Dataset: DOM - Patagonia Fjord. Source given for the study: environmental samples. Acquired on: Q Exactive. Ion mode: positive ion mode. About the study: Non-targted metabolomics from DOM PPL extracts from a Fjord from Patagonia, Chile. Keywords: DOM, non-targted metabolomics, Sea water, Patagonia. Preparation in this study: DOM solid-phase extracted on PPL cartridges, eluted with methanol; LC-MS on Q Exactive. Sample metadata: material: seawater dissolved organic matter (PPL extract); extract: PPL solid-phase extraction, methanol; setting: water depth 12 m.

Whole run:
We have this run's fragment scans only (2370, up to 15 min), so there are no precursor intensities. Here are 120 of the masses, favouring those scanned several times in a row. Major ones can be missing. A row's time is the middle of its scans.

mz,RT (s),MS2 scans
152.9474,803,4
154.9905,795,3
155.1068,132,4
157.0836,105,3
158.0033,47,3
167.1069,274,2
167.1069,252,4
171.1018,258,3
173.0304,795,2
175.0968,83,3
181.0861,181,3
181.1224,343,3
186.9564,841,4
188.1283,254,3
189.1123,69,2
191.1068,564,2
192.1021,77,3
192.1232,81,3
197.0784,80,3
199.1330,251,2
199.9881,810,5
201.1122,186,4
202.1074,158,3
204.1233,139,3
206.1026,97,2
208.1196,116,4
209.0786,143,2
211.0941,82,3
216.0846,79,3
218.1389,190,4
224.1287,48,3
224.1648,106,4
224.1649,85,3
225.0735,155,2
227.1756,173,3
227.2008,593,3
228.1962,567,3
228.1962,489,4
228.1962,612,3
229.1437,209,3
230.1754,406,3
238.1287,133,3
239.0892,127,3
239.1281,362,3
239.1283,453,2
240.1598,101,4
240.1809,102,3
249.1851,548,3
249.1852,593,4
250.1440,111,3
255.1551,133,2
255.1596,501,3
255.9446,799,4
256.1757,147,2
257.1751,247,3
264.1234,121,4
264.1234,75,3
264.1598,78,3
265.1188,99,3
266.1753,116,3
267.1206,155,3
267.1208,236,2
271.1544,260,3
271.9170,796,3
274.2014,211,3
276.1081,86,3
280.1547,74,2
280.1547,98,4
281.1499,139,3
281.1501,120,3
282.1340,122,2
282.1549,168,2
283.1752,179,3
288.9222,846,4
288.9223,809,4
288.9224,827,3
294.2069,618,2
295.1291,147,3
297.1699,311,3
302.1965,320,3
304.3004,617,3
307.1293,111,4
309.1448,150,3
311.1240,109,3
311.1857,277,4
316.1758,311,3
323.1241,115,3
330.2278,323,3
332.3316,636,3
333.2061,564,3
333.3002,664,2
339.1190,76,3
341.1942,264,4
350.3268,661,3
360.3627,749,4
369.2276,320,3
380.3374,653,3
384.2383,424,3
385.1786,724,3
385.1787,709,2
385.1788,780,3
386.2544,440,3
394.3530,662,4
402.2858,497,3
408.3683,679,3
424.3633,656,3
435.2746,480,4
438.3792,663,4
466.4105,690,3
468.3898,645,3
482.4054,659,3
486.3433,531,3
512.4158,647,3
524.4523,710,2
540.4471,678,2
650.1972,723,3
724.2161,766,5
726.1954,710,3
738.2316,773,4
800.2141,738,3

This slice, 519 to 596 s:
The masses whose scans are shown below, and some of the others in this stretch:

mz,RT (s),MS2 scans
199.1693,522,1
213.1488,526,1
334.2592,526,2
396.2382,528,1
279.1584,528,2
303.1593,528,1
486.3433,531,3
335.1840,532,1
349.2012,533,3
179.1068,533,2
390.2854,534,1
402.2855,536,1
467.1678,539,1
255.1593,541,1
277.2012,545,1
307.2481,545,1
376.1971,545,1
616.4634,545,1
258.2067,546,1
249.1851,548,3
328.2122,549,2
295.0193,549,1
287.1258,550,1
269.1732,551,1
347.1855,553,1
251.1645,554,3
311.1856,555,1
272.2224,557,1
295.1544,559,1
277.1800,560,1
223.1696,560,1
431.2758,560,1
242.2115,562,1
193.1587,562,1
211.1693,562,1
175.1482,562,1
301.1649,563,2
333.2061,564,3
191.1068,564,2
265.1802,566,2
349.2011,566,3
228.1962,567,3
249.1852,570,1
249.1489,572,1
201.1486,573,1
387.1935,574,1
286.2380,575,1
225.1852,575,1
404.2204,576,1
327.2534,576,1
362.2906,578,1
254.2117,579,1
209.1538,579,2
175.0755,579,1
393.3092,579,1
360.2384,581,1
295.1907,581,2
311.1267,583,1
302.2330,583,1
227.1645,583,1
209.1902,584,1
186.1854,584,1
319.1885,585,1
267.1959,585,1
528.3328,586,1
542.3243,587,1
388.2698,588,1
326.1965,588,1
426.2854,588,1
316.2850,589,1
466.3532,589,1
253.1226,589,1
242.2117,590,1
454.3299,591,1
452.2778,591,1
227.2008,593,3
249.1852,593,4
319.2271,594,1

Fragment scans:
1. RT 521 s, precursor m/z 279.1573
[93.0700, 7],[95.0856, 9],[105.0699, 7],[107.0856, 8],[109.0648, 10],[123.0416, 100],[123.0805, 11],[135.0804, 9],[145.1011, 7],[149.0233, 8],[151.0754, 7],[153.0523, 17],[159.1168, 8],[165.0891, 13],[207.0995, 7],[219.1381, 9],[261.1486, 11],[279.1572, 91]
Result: C14H24NaO4+; most likely C14H24O4 as [M+Na]+. No structure assigned. This ion alone may not settle the call. Confidence 0.90.
Annotated peaks:
279.1572 = C14H24NaO4+ (precursor)
219.1381 = C14H19O2+
207.0995 = C10H16NaO3+ (loss of C4H8O)
165.0891 = C8H14NaO2+
159.1168 = C12H15+
153.0523 = C6H10NaO3+
151.0754 = C9H11O2+
145.1011 = C11H13+
123.0416 = C5H8NaO2+
109.0648 = C7H9O+
107.0856 = C8H11+
105.0699 = C8H9+
95.0856 = C7H11+
93.0700 = C7H9+

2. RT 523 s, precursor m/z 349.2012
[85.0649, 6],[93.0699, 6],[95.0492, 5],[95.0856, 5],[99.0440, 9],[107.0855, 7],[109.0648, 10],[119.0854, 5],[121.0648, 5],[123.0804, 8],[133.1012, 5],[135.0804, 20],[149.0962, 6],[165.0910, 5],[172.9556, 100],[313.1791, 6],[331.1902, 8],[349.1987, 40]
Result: C20H29O5+; most likely C20H28O5 as [M+H]+. No structure assigned. Much of the strong signal is not assigned to this ion.

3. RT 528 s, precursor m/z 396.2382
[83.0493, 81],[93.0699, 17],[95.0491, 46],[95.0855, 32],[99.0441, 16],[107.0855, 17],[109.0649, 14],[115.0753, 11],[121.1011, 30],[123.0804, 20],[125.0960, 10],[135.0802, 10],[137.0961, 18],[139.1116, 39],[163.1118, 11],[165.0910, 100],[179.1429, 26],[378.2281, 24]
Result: Ion formula C21H34NO6+; adduct and structure open. Confidence 1.00.
Annotated peaks:
378.2281 = C21H32NO5+ (loss of H2O)
179.1429 = C12H19O+
165.0910 = C10H13O2+
163.1118 = C11H15O+
139.1116 = C9H15O+
137.0961 = C9H13O+
125.0960 = C8H13O+
115.0753 = C6H11O2+
109.0649 = C7H9O+
107.0855 = C8H11+
99.0441 = C5H7O2+
95.0855 = C7H11+
95.0491 = C6H7O+
93.0699 = C7H9+
83.0493 = C5H7O+

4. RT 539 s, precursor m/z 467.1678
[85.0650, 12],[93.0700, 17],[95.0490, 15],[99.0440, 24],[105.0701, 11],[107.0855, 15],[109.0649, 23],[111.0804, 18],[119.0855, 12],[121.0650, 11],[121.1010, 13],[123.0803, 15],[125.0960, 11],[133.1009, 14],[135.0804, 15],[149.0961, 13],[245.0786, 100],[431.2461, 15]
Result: Ranked ion formulas (unconfirmed): C19H32O11P+ 0.31; C24H28NaO8+ 0.08. Small ions: 149.0961 C10H13O+, 125.0960 C8H13O+, 121.0650 C8H9O+, 119.0855 C9H11+, 111.0804 C7H11O+, 109.0649 C7H9O+, 107.0855 C8H11+, 105.0701 C8H9+, 99.0440 C5H7O2+, 95.0490 C6H7O+, 93.0700 C7H9+, 85.0650 C5H9O+.

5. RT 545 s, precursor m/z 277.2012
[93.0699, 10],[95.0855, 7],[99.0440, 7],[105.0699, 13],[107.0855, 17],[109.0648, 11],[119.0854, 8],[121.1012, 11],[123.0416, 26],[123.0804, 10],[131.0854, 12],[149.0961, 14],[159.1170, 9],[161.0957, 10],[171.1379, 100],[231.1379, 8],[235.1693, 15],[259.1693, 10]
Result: Best ion formula, uncertain: C14H29O5+. Confidence 0.60.
Chance of each structure for C14H28O5 [M+H]+:
2-[2-(2-hydroxyethoxy)ethoxy]ethyl octanoate, CCCCCCCC(=O)OCCOCCOCCO 8%
2-[2-(2-hydroxyethoxy)ethoxy]ethyl 2-ethylhexanoate, CCCCC(CC)C(=O)OCCOCCOCCO 7%
something else 85%
Annotated peaks:
171.1379 = C10H19O2+
161.0957 = C11H13O+
159.1170 = C12H15+
149.0961 = C10H13O+
131.0854 = C10H11+
119.0854 = C9H11+
109.0648 = C7H9O+
107.0855 = C8H11+
105.0699 = C8H9+
99.0440 = C5H7O2+
95.0855 = C7H11+
93.0699 = C7H9+

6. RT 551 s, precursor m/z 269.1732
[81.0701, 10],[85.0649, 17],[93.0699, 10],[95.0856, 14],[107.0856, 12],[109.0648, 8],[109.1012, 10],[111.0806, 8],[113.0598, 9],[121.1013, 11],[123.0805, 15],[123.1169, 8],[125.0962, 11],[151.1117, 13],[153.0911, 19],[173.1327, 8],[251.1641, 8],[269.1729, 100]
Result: Small ions: 153.0911 C9H13O2+, 151.1117 C10H15O+, 125.0962 C8H13O+, 123.1169 C9H15+, 113.0598 C6H9O2+, 111.0806 C7H11O+, 109.1012 C8H13+, 109.0648 C7H9O+, 107.0856 C8H11+, 95.0856 C7H11+, 93.0699 C7H9+, 85.0649 C5H9O+, 81.0701 C6H9+.

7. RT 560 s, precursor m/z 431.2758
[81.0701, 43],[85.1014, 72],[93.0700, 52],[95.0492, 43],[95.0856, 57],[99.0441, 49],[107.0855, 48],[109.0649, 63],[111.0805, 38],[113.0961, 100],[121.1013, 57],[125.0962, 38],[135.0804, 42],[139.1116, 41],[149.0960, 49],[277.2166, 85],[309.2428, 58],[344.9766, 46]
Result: Ranked ion formulas (unconfirmed): C21H39N2O7+ 0.68. Under C21H39N2O7+: assigned ions: 309.2428 C19H33O3+, 277.2166 C18H29O2+, 149.0960 C10H13O+, 139.1116 C9H15O+, 125.0962 C8H13O+, 113.0961 C7H13O+, 111.0805 C7H11O+, 109.0649 C7H9O+, 107.0855 C8H11+, 99.0441 C5H7O2+, 95.0856 C7H11+, 95.0492 C6H7O+, 93.0700 C7H9+, 85.1014 C6H13+, 81.0701 C6H9+.

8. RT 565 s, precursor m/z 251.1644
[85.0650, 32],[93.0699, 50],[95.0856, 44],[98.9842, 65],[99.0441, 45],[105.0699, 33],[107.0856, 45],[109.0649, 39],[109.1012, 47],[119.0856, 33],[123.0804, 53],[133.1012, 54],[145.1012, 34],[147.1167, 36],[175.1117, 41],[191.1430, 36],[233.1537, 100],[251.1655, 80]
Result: Ion formula C15H23O3+; adduct and structure open. Confidence 1.00.
Annotated peaks:
251.1655 = C15H23O3+ (precursor)
233.1537 = C15H21O2+ (loss of H2O)
191.1430 = C13H19O+ (loss of C2H4O2)
175.1117 = C12H15O+ (loss of C3H8O2)
147.1167 = C11H15+
145.1012 = C11H13+
119.0856 = C9H11+
109.1012 = C8H13+
109.0649 = C7H9O+
107.0856 = C8H11+
105.0699 = C8H9+
99.0441 = C5H7O2+
95.0856 = C7H11+
93.0699 = C7H9+
85.0650 = C5H9O+

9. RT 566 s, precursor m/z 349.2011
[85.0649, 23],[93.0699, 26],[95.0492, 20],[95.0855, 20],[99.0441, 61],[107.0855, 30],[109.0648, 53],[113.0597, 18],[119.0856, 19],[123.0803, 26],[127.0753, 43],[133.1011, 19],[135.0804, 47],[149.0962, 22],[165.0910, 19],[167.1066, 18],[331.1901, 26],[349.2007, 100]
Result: Ion formula C20H29O5+; adduct and structure open. Confidence 0.99.
Annotated peaks:
349.2007 = C20H29O5+ (precursor)
331.1901 = C20H27O4+ (loss of H2O)
167.1066 = C10H15O2+
165.0910 = C10H13O2+
149.0962 = C10H13O+
127.0753 = C7H11O2+
119.0856 = C9H11+
113.0597 = C6H9O2+
109.0648 = C7H9O+
107.0855 = C8H11+
99.0441 = C5H7O2+
95.0855 = C7H11+
95.0492 = C6H7O+
93.0699 = C7H9+
85.0649 = C5H9O+

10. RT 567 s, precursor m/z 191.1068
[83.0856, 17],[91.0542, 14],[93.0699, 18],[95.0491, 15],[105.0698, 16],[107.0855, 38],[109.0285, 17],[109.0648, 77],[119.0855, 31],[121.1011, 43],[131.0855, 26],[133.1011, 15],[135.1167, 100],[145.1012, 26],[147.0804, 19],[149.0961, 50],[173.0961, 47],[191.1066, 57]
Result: Ion formula C12H15O2+; adduct and structure open. Confidence 0.99.
Annotated peaks:
191.1066 = C12H15O2+ (precursor)
173.0961 = C12H13O+ (loss of H2O)
149.0961 = C10H13O+ (loss of C2H2O)
147.0804 = C10H11O+ (loss of C2H4O)
145.1012 = C11H13+ (loss of CH2O2)
135.1167 = C10H15+ (loss of C2O2)
131.0855 = C10H11+ (loss of C2H4O2)
119.0855 = C9H11+ (loss of C3H4O2)
109.0648 = C7H9O+ (loss of C5H6O)
109.0285 = C6H5O2+ (loss of C6H10)
107.0855 = C8H11+ (loss of C4H4O2)
105.0698 = C8H9+ (loss of C4H6O2)
95.0491 = C6H7O+ (loss of C6H8O)
93.0699 = C7H9+ (loss of C5H6O2)
91.0542 = C7H7+
83.0856 = C6H11+

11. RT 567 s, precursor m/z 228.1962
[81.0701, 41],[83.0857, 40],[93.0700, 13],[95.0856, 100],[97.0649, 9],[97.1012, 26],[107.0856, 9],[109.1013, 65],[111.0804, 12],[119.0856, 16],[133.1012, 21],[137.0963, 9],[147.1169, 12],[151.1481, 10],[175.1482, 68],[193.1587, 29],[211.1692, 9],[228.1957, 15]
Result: Ion formula C13H26NO2+; adduct and structure open. Confidence 1.00.
Annotated peaks:
228.1957 = C13H26NO2+ (precursor)
211.1692 = C13H23O2+ (loss of NH3)
193.1587 = C13H21O+ (loss of H2O + NH3)
175.1482 = C13H19+ (loss of 2 H2O + NH3)
151.1481 = C11H19+ (loss of C2H7NO2)
147.1169 = C11H15+
119.0856 = C9H11+
111.0804 = C7H11O+
109.1013 = C8H13+
107.0856 = C8H11+
97.1012 = C7H13+
97.0649 = C6H9O+
95.0856 = C7H11+
93.0700 = C7H9+
83.0857 = C6H11+
81.0701 = C6H9+

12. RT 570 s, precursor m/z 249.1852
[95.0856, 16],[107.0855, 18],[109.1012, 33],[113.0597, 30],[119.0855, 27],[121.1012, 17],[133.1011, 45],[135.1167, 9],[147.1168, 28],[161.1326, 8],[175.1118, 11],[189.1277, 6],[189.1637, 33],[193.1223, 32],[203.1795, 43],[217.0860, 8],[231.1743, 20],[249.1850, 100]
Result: Ion formula C16H25O2+; adduct and structure open. Confidence 1.00.
Annotated peaks:
249.1850 = C16H25O2+ (precursor)
231.1743 = C16H23O+ (loss of H2O)
203.1795 = C15H23+ (loss of CH2O2)
193.1223 = C12H17O2+ (loss of C4H8)
189.1637 = C14H21+ (loss of C2H4O2)
189.1277 = C13H17O+ (loss of C3H8O)
175.1118 = C12H15O+ (loss of C4H10O)
161.1326 = C12H17+ (loss of C4H8O2)
147.1168 = C11H15+
135.1167 = C10H15+
119.0855 = C9H11+
113.0597 = C6H9O2+
109.1012 = C8H13+
107.0855 = C8H11+
95.0856 = C7H11+

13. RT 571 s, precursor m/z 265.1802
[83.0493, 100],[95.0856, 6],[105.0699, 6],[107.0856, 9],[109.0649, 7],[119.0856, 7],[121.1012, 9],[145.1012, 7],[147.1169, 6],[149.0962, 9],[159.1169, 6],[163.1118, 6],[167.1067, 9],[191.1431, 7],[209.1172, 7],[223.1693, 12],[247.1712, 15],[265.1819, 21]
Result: Ion formula C16H25O3+; adduct and structure open. Confidence 0.99.
Annotated peaks:
265.1819 = C16H25O3+ (precursor)
223.1693 = C14H23O2+ (loss of C2H2O)
209.1172 = C12H17O3+ (loss of C4H8)
191.1431 = C13H19O+ (loss of C3H6O2)
167.1067 = C10H15O2+ (loss of C6H10O)
163.1118 = C11H15O+
159.1169 = C12H15+
149.0962 = C10H13O+
147.1169 = C11H15+
145.1012 = C11H13+
119.0856 = C9H11+
109.0649 = C7H9O+
107.0856 = C8H11+
105.0699 = C8H9+
95.0856 = C7H11+
83.0493 = C5H7O+

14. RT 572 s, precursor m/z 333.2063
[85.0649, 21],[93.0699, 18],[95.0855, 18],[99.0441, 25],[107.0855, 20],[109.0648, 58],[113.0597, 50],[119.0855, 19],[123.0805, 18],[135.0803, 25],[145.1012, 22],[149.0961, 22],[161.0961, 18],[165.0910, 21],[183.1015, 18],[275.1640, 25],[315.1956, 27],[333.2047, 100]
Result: Ion formula C20H29O4+; adduct and structure open. Confidence 1.00.
Annotated peaks:
333.2047 = C20H29O4+ (precursor)
315.1956 = C20H27O3+ (loss of H2O)
275.1640 = C17H23O3+ (loss of C3H6O)
183.1015 = C10H15O3+
165.0910 = C10H13O2+
161.0961 = C11H13O+
149.0961 = C10H13O+
145.1012 = C11H13+
119.0855 = C9H11+
113.0597 = C6H9O2+
109.0648 = C7H9O+
107.0855 = C8H11+
99.0441 = C5H7O2+
95.0855 = C7H11+
93.0699 = C7H9+
85.0649 = C5H9O+

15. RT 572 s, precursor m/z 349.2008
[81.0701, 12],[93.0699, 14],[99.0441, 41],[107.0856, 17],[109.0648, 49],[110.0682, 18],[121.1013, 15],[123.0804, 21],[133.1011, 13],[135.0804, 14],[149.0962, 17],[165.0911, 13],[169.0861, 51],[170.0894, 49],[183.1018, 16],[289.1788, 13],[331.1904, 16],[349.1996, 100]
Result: Ion formula C20H29O5+; adduct and structure open. This ion alone may not settle the call. Confidence 0.96.
Annotated peaks:
349.1996 = C20H29O5+ (precursor)
331.1904 = C20H27O4+ (loss of H2O)
183.1018 = C10H15O3+
169.0861 = C9H13O3+
165.0911 = C10H13O2+
149.0962 = C10H13O+
109.0648 = C7H9O+
107.0856 = C8H11+
99.0441 = C5H7O2+
93.0699 = C7H9+
81.0701 = C6H9+

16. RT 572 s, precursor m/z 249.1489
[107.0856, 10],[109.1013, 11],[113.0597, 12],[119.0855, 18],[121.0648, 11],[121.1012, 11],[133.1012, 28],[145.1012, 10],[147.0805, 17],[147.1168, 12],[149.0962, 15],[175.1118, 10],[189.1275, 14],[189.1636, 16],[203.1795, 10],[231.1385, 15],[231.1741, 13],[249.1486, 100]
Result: C15H21O3+; most likely C15H20O3 as [M+H]+. No structure assigned. Confidence 0.81.
Annotated peaks:
249.1486 = C15H21O3+ (precursor)
231.1385 = C15H19O2+ (loss of H2O)
189.1275 = C13H17O+ (loss of C2H4O2)
175.1118 = C12H15O+ (loss of C3H6O2)
149.0962 = C10H13O+
147.1168 = C11H15+
147.0805 = C10H11O+
145.1012 = C11H13+
121.0648 = C8H9O+
119.0855 = C9H11+
113.0597 = C6H9O2+
109.1013 = C8H13+
107.0856 = C8H11+

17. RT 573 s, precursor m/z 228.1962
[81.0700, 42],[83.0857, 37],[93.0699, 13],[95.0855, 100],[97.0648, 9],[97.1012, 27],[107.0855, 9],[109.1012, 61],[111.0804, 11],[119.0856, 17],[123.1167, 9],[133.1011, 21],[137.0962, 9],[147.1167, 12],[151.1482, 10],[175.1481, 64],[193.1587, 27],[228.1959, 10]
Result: Ion formula C13H26NO2+; adduct and structure open. Confidence 1.00.
Annotated peaks:
228.1959 = C13H26NO2+ (precursor)
193.1587 = C13H21O+ (loss of H2O + NH3)
175.1481 = C13H19+ (loss of 2 H2O + NH3)
151.1482 = C11H19+ (loss of C2H7NO2)
147.1167 = C11H15+
123.1167 = C9H15+
119.0856 = C9H11+
111.0804 = C7H11O+
109.1012 = C8H13+
107.0855 = C8H11+
97.1012 = C7H13+
97.0648 = C6H9O+
95.0855 = C7H11+
93.0699 = C7H9+
83.0857 = C6H11+
81.0700 = C6H9+

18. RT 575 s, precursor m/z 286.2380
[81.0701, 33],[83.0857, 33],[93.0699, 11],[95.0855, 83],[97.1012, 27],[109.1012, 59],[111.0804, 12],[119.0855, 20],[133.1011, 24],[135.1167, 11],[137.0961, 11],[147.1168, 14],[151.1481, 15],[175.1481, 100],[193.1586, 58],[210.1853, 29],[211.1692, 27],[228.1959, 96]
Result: Ion formula C16H32NO3+; adduct and structure open. Confidence 0.99.
Annotated peaks:
228.1959 = C13H26NO2+ (loss of C3H6O)
211.1692 = C13H23O2+ (loss of C3H9NO)
210.1853 = C13H24NO+ (loss of C3H8O2)
193.1586 = C13H21O+
175.1481 = C13H19+
151.1481 = C11H19+
147.1168 = C11H15+
137.0961 = C9H13O+
135.1167 = C10H15+
119.0855 = C9H11+
111.0804 = C7H11O+
109.1012 = C8H13+
97.1012 = C7H13+
95.0855 = C7H11+
93.0699 = C7H9+
83.0857 = C6H11+
81.0701 = C6H9+

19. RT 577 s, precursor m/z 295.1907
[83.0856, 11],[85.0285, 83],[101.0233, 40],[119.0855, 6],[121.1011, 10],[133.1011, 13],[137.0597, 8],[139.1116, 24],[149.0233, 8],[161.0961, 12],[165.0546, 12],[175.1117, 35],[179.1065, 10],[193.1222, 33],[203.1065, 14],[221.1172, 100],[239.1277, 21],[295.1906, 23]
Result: C17H27O4+; most likely C17H26O4 as [M+H]+. No structure assigned. Confidence 0.86.
Annotated peaks:
295.1906 = C17H27O4+ (precursor)
239.1277 = C13H19O4+ (loss of C4H8)
221.1172 = C13H17O3+ (loss of C4H10O)
193.1222 = C12H17O2+
179.1065 = C11H15O2+
175.1117 = C12H15O+
165.0546 = C9H9O3+
161.0961 = C11H13O+
149.0233 = C8H5O3+
139.1116 = C9H15O+
137.0597 = C8H9O2+
119.0855 = C9H11+
101.0233 = C4H5O3+
85.0285 = C4H5O2+
83.0856 = C6H11+

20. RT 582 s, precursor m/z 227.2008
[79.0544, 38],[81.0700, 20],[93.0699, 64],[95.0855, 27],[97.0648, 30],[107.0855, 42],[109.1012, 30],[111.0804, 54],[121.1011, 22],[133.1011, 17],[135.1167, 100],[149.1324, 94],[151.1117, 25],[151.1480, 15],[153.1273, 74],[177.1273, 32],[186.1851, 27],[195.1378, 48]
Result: C14H27O2+; most likely C14H26O2 as [M+H]+. No structure assigned. Confidence 0.94.
Annotated peaks:
153.1273 = C10H17O+ (loss of C4H10O)
151.1480 = C11H19+ (loss of C3H8O2)
149.1324 = C11H17+
111.0804 = C7H11O+
109.1012 = C8H13+
107.0855 = C8H11+
97.0648 = C6H9O+
95.0855 = C7H11+
93.0699 = C7H9+
81.0700 = C6H9+
79.0544 = C6H7+

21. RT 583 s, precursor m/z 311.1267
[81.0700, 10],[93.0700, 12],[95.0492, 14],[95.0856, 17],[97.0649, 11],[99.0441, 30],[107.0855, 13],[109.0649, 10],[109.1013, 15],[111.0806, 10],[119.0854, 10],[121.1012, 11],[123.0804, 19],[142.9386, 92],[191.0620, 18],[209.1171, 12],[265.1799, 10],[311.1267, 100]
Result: Small ions: 119.0854 C9H11+, 111.0806 C7H11O+, 109.1013 C8H13+, 109.0649 C7H9O+, 107.0855 C8H11+, 99.0441 C5H7O2+, 97.0649 C6H9O+, 95.0856 C7H11+, 95.0492 C6H7O+, 93.0700 C7H9+, 81.0700 C6H9+.

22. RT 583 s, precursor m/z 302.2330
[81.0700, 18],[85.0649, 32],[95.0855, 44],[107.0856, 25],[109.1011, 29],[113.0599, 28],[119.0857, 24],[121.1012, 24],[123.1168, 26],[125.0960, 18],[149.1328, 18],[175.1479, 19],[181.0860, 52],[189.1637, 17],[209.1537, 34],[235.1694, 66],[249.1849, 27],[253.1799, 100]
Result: Best ion formula, uncertain: C16H32NO4+. Confidence 0.83.
Annotated peaks:
253.1799 = C15H25O3+
249.1849 = C16H25O2+ (loss of 2 H2O + NH3)
235.1694 = C15H23O2+
209.1537 = C13H21O2+
189.1637 = C14H21+
175.1479 = C13H19+
149.1328 = C11H17+
125.0960 = C8H13O+
123.1168 = C9H15+
119.0857 = C9H11+
113.0599 = C6H9O2+
109.1011 = C8H13+
107.0856 = C8H11+
95.0855 = C7H11+
85.0649 = C5H9O+
81.0700 = C6H9+

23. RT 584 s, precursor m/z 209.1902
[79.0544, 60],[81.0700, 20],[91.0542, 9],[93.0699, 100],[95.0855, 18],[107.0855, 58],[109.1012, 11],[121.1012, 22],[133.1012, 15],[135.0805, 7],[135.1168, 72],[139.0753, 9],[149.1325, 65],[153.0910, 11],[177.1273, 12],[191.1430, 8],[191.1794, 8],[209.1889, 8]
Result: C14H25O+; most likely C14H24O as [M+H]+. No structure assigned. Confidence 0.74.
Annotated peaks:
209.1889 = C14H25O+ (precursor)
191.1794 = C14H23+ (loss of H2O)
149.1325 = C11H17+ (loss of C3H8O)
135.1168 = C10H15+ (loss of C4H10O)
109.1012 = C8H13+
107.0855 = C8H11+
95.0855 = C7H11+
93.0699 = C7H9+
91.0542 = C7H7+
81.0700 = C6H9+
79.0544 = C6H7+

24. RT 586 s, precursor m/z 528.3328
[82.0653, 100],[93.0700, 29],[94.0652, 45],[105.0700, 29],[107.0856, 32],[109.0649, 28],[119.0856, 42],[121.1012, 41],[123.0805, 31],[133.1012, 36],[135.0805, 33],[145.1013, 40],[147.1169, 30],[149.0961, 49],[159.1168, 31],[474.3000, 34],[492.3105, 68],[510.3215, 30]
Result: Ion formula C31H46NO6+; adduct and structure open. Confidence 0.99.
Annotated peaks:
510.3215 = C31H44NO5+ (loss of H2O)
492.3105 = C31H42NO4+ (loss of 2 H2O)
474.3000 = C31H40NO3+ (loss of 3 H2O)
159.1168 = C12H15+
149.0961 = C10H13O+
147.1169 = C11H15+
145.1013 = C11H13+
119.0856 = C9H11+
109.0649 = C7H9O+
107.0856 = C8H11+
105.0700 = C8H9+
94.0652 = C6H8N+
93.0700 = C7H9+
82.0653 = C5H8N+

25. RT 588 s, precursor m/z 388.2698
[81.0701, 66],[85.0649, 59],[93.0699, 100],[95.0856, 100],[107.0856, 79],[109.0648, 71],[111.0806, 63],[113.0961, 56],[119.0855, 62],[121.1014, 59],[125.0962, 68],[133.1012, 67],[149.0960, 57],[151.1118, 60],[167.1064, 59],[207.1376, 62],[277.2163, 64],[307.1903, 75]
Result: C20H38NO6+; most likely C20H34O6 as [M+NH4]+. No structure assigned. Confidence 0.97.
Annotated peaks:
307.1903 = C18H27O4+
277.2163 = C18H29O2+
207.1376 = C13H19O2+
167.1064 = C10H15O2+
151.1118 = C10H15O+
149.0960 = C10H13O+
125.0962 = C8H13O+
119.0855 = C9H11+
113.0961 = C7H13O+
111.0806 = C7H11O+
109.0648 = C7H9O+
107.0856 = C8H11+
95.0856 = C7H11+
93.0699 = C7H9+
85.0649 = C5H9O+
81.0701 = C6H9+

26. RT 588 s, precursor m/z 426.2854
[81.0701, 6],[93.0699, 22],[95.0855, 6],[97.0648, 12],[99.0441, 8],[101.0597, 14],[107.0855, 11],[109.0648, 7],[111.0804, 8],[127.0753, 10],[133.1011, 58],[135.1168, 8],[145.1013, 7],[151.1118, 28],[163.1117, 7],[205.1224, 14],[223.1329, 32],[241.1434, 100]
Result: Ion formula C23H40NO6+; adduct and structure open. Confidence 0.97.
Annotated peaks:
241.1434 = C13H21O4+
223.1329 = C13H19O3+
205.1224 = C13H17O2+
163.1117 = C11H15O+
151.1118 = C10H15O+
145.1013 = C11H13+
135.1168 = C10H15+
127.0753 = C7H11O2+
111.0804 = C7H11O+
109.0648 = C7H9O+
107.0855 = C8H11+
101.0597 = C5H9O2+
99.0441 = C5H7O2+
97.0648 = C6H9O+
95.0855 = C7H11+
93.0699 = C7H9+
81.0701 = C6H9+

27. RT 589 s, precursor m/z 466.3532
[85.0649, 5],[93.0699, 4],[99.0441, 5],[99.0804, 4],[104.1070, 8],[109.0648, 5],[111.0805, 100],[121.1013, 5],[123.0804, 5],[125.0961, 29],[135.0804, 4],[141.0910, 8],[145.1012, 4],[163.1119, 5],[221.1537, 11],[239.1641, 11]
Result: Best ion formula, uncertain: C27H48NO5+. Confidence 0.86.
Annotated peaks:
239.1641 = C14H23O3+
221.1537 = C14H21O2+
163.1119 = C11H15O+
145.1012 = C11H13+
141.0910 = C8H13O2+
125.0961 = C8H13O+
111.0805 = C7H11O+
109.0648 = C7H9O+
99.0804 = C6H11O+
99.0441 = C5H7O2+
93.0699 = C7H9+
85.0649 = C5H9O+

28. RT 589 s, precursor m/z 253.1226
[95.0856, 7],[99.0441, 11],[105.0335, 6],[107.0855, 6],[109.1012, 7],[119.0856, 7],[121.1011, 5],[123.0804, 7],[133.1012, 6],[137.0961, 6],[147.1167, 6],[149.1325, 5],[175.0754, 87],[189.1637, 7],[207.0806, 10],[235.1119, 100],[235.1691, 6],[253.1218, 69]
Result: C17H17O2+; most likely C17H16O2 as [M+H]+. No structure assigned. Confidence 0.93.
Annotated peaks:
253.1218 = C17H17O2+ (precursor)
235.1119 = C17H15O+ (loss of H2O)
207.0806 = C15H11O+ (loss of C2H6O)
175.0754 = C11H11O2+ (loss of C6H6)
137.0961 = C9H13O+
119.0856 = C9H11+
107.0855 = C8H11+
105.0335 = C7H5O+
99.0441 = C5H7O2+
95.0856 = C7H11+

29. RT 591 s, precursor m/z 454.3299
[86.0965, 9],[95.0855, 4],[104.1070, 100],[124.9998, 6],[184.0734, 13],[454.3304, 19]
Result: Ion formula C22H49NO6P+; adduct and structure open. Confidence 1.00.
Annotated peaks:
454.3304 = C22H49NO6P+ (precursor)
184.0734 = C5H15NO4P+
124.9998 = C2H6O4P+
104.1070 = C5H14NO+
95.0855 = C7H11+
86.0965 = C5H12N+

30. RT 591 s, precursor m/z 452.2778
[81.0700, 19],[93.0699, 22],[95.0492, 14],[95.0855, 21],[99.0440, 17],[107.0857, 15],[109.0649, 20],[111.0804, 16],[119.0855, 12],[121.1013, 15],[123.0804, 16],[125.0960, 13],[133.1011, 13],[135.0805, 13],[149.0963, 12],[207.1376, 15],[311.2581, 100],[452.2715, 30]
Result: [M+H]+ of LPE 16:1, C21H42NO7P (rule-based lipid annotation).
Annotated peaks:
311.2581 = C19H35O3+
207.1376 = C13H19O2+
149.0963 = C10H13O+
125.0960 = C8H13O+
119.0855 = C9H11+
111.0804 = C7H11O+
109.0649 = C7H9O+
107.0857 = C8H11+
99.0440 = C5H7O2+
95.0855 = C7H11+
95.0492 = C6H7O+
93.0699 = C7H9+
81.0700 = C6H9+

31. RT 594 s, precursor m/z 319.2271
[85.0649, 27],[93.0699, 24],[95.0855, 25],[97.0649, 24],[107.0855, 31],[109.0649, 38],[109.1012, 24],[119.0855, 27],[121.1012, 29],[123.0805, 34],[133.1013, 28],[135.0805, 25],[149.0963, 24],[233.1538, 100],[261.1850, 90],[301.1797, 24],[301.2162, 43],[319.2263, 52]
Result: Ion formula C20H31O3+; adduct and structure open. Confidence 1.00.
Annotated peaks:
319.2263 = C20H31O3+ (precursor)
301.2162 = C20H29O2+ (loss of H2O)
261.1850 = C17H25O2+ (loss of C3H6O)
233.1538 = C15H21O2+ (loss of C5H10O)
149.0963 = C10H13O+
119.0855 = C9H11+
109.1012 = C8H13+
109.0649 = C7H9O+
107.0855 = C8H11+
97.0649 = C6H9O+
95.0855 = C7H11+
93.0699 = C7H9+
85.0649 = C5H9O+

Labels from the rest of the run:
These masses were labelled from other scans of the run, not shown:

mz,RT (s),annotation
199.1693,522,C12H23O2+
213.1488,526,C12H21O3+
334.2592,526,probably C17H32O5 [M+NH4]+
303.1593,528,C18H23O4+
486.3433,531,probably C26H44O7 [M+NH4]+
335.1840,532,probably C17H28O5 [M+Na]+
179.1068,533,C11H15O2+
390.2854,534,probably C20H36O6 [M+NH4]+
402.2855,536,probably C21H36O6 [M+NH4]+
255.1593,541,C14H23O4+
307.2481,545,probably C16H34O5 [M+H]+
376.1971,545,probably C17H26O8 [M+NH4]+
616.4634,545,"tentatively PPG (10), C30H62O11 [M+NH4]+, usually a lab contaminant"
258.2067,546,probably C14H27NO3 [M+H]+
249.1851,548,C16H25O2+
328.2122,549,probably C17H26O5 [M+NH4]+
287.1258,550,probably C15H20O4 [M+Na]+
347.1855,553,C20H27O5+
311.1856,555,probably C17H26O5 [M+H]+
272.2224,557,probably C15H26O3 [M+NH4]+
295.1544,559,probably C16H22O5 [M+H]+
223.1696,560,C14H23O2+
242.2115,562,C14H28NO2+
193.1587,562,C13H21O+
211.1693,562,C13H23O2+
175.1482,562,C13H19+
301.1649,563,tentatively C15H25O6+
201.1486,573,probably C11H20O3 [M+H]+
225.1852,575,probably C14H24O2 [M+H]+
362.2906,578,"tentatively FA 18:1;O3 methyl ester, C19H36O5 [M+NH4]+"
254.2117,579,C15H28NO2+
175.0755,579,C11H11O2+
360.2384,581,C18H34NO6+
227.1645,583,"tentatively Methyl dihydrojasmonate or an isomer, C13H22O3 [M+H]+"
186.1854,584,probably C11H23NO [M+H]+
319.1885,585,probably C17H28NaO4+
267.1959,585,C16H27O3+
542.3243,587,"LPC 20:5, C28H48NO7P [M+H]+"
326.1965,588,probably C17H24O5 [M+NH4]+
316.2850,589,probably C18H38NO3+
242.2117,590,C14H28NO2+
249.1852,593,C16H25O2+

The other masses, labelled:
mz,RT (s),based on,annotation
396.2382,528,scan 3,C21H34NO6+
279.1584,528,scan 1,probably C14H24O4 [M+Na]+
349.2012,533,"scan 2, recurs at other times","probably C20H28O5 [M+H]+ (the spectrum may be mixed) (perhaps background, or a peak's tail)"
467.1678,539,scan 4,unlabelled
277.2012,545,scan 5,tentatively C14H29O5+
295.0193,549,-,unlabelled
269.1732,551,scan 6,unlabelled
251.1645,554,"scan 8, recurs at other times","C15H23O3+ (perhaps background, or a peak's tail)"
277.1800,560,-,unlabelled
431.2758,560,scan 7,unlabelled
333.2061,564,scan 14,C20H29O4+
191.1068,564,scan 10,C12H15O2+
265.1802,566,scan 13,C16H25O3+
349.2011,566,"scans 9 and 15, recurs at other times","C20H29O5+ (perhaps background, or a peak's tail)"
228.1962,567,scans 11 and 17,C13H26NO2+
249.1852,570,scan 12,C16H25O2+
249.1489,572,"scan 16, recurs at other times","probably C15H20O3 [M+H]+ (perhaps background, or a peak's tail)"
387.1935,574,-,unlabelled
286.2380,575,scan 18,C16H32NO3+
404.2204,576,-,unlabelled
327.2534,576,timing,probably [M+H-H2O]+ of the molecule that gives 362.2906 (tentatively FA 18:1;O3 methyl ester)
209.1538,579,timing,probably [M+H-H2O]+ of the molecule that gives 227.1645 (tentatively Methyl dihydrojasmonate or an isomer)
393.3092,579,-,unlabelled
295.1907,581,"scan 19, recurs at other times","probably C17H26O4 [M+H]+ (perhaps background, or a peak's tail)"
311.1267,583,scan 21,unlabelled
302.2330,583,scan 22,tentatively C16H32NO4+
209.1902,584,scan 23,probably C14H24O [M+H]+
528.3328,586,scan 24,C31H46NO6+
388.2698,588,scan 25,probably C20H34O6 [M+NH4]+
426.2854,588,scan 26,C23H40NO6+
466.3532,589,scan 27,tentatively C27H48NO5+
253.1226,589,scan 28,probably C17H16O2 [M+H]+
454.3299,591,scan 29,C22H49NO6P+
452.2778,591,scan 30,"LPE 16:1, C21H42NO7P [M+H]+"
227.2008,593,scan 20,probably C14H26O2 [M+H]+
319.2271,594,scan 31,C20H31O3+

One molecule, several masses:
- At 578 s, 2 masses probably come from one molecule, tentatively FA 18:1;O3 methyl ester (C19H36O5): 362.2906 [M+NH4]+ and 327.2534 [M+H-H2O]+.
- At 583 s, 2 masses probably come from one molecule, tentatively Methyl dihydrojasmonate or an isomer (C13H22O3): 227.1645 [M+H]+ and 209.1538 [M+H-H2O]+.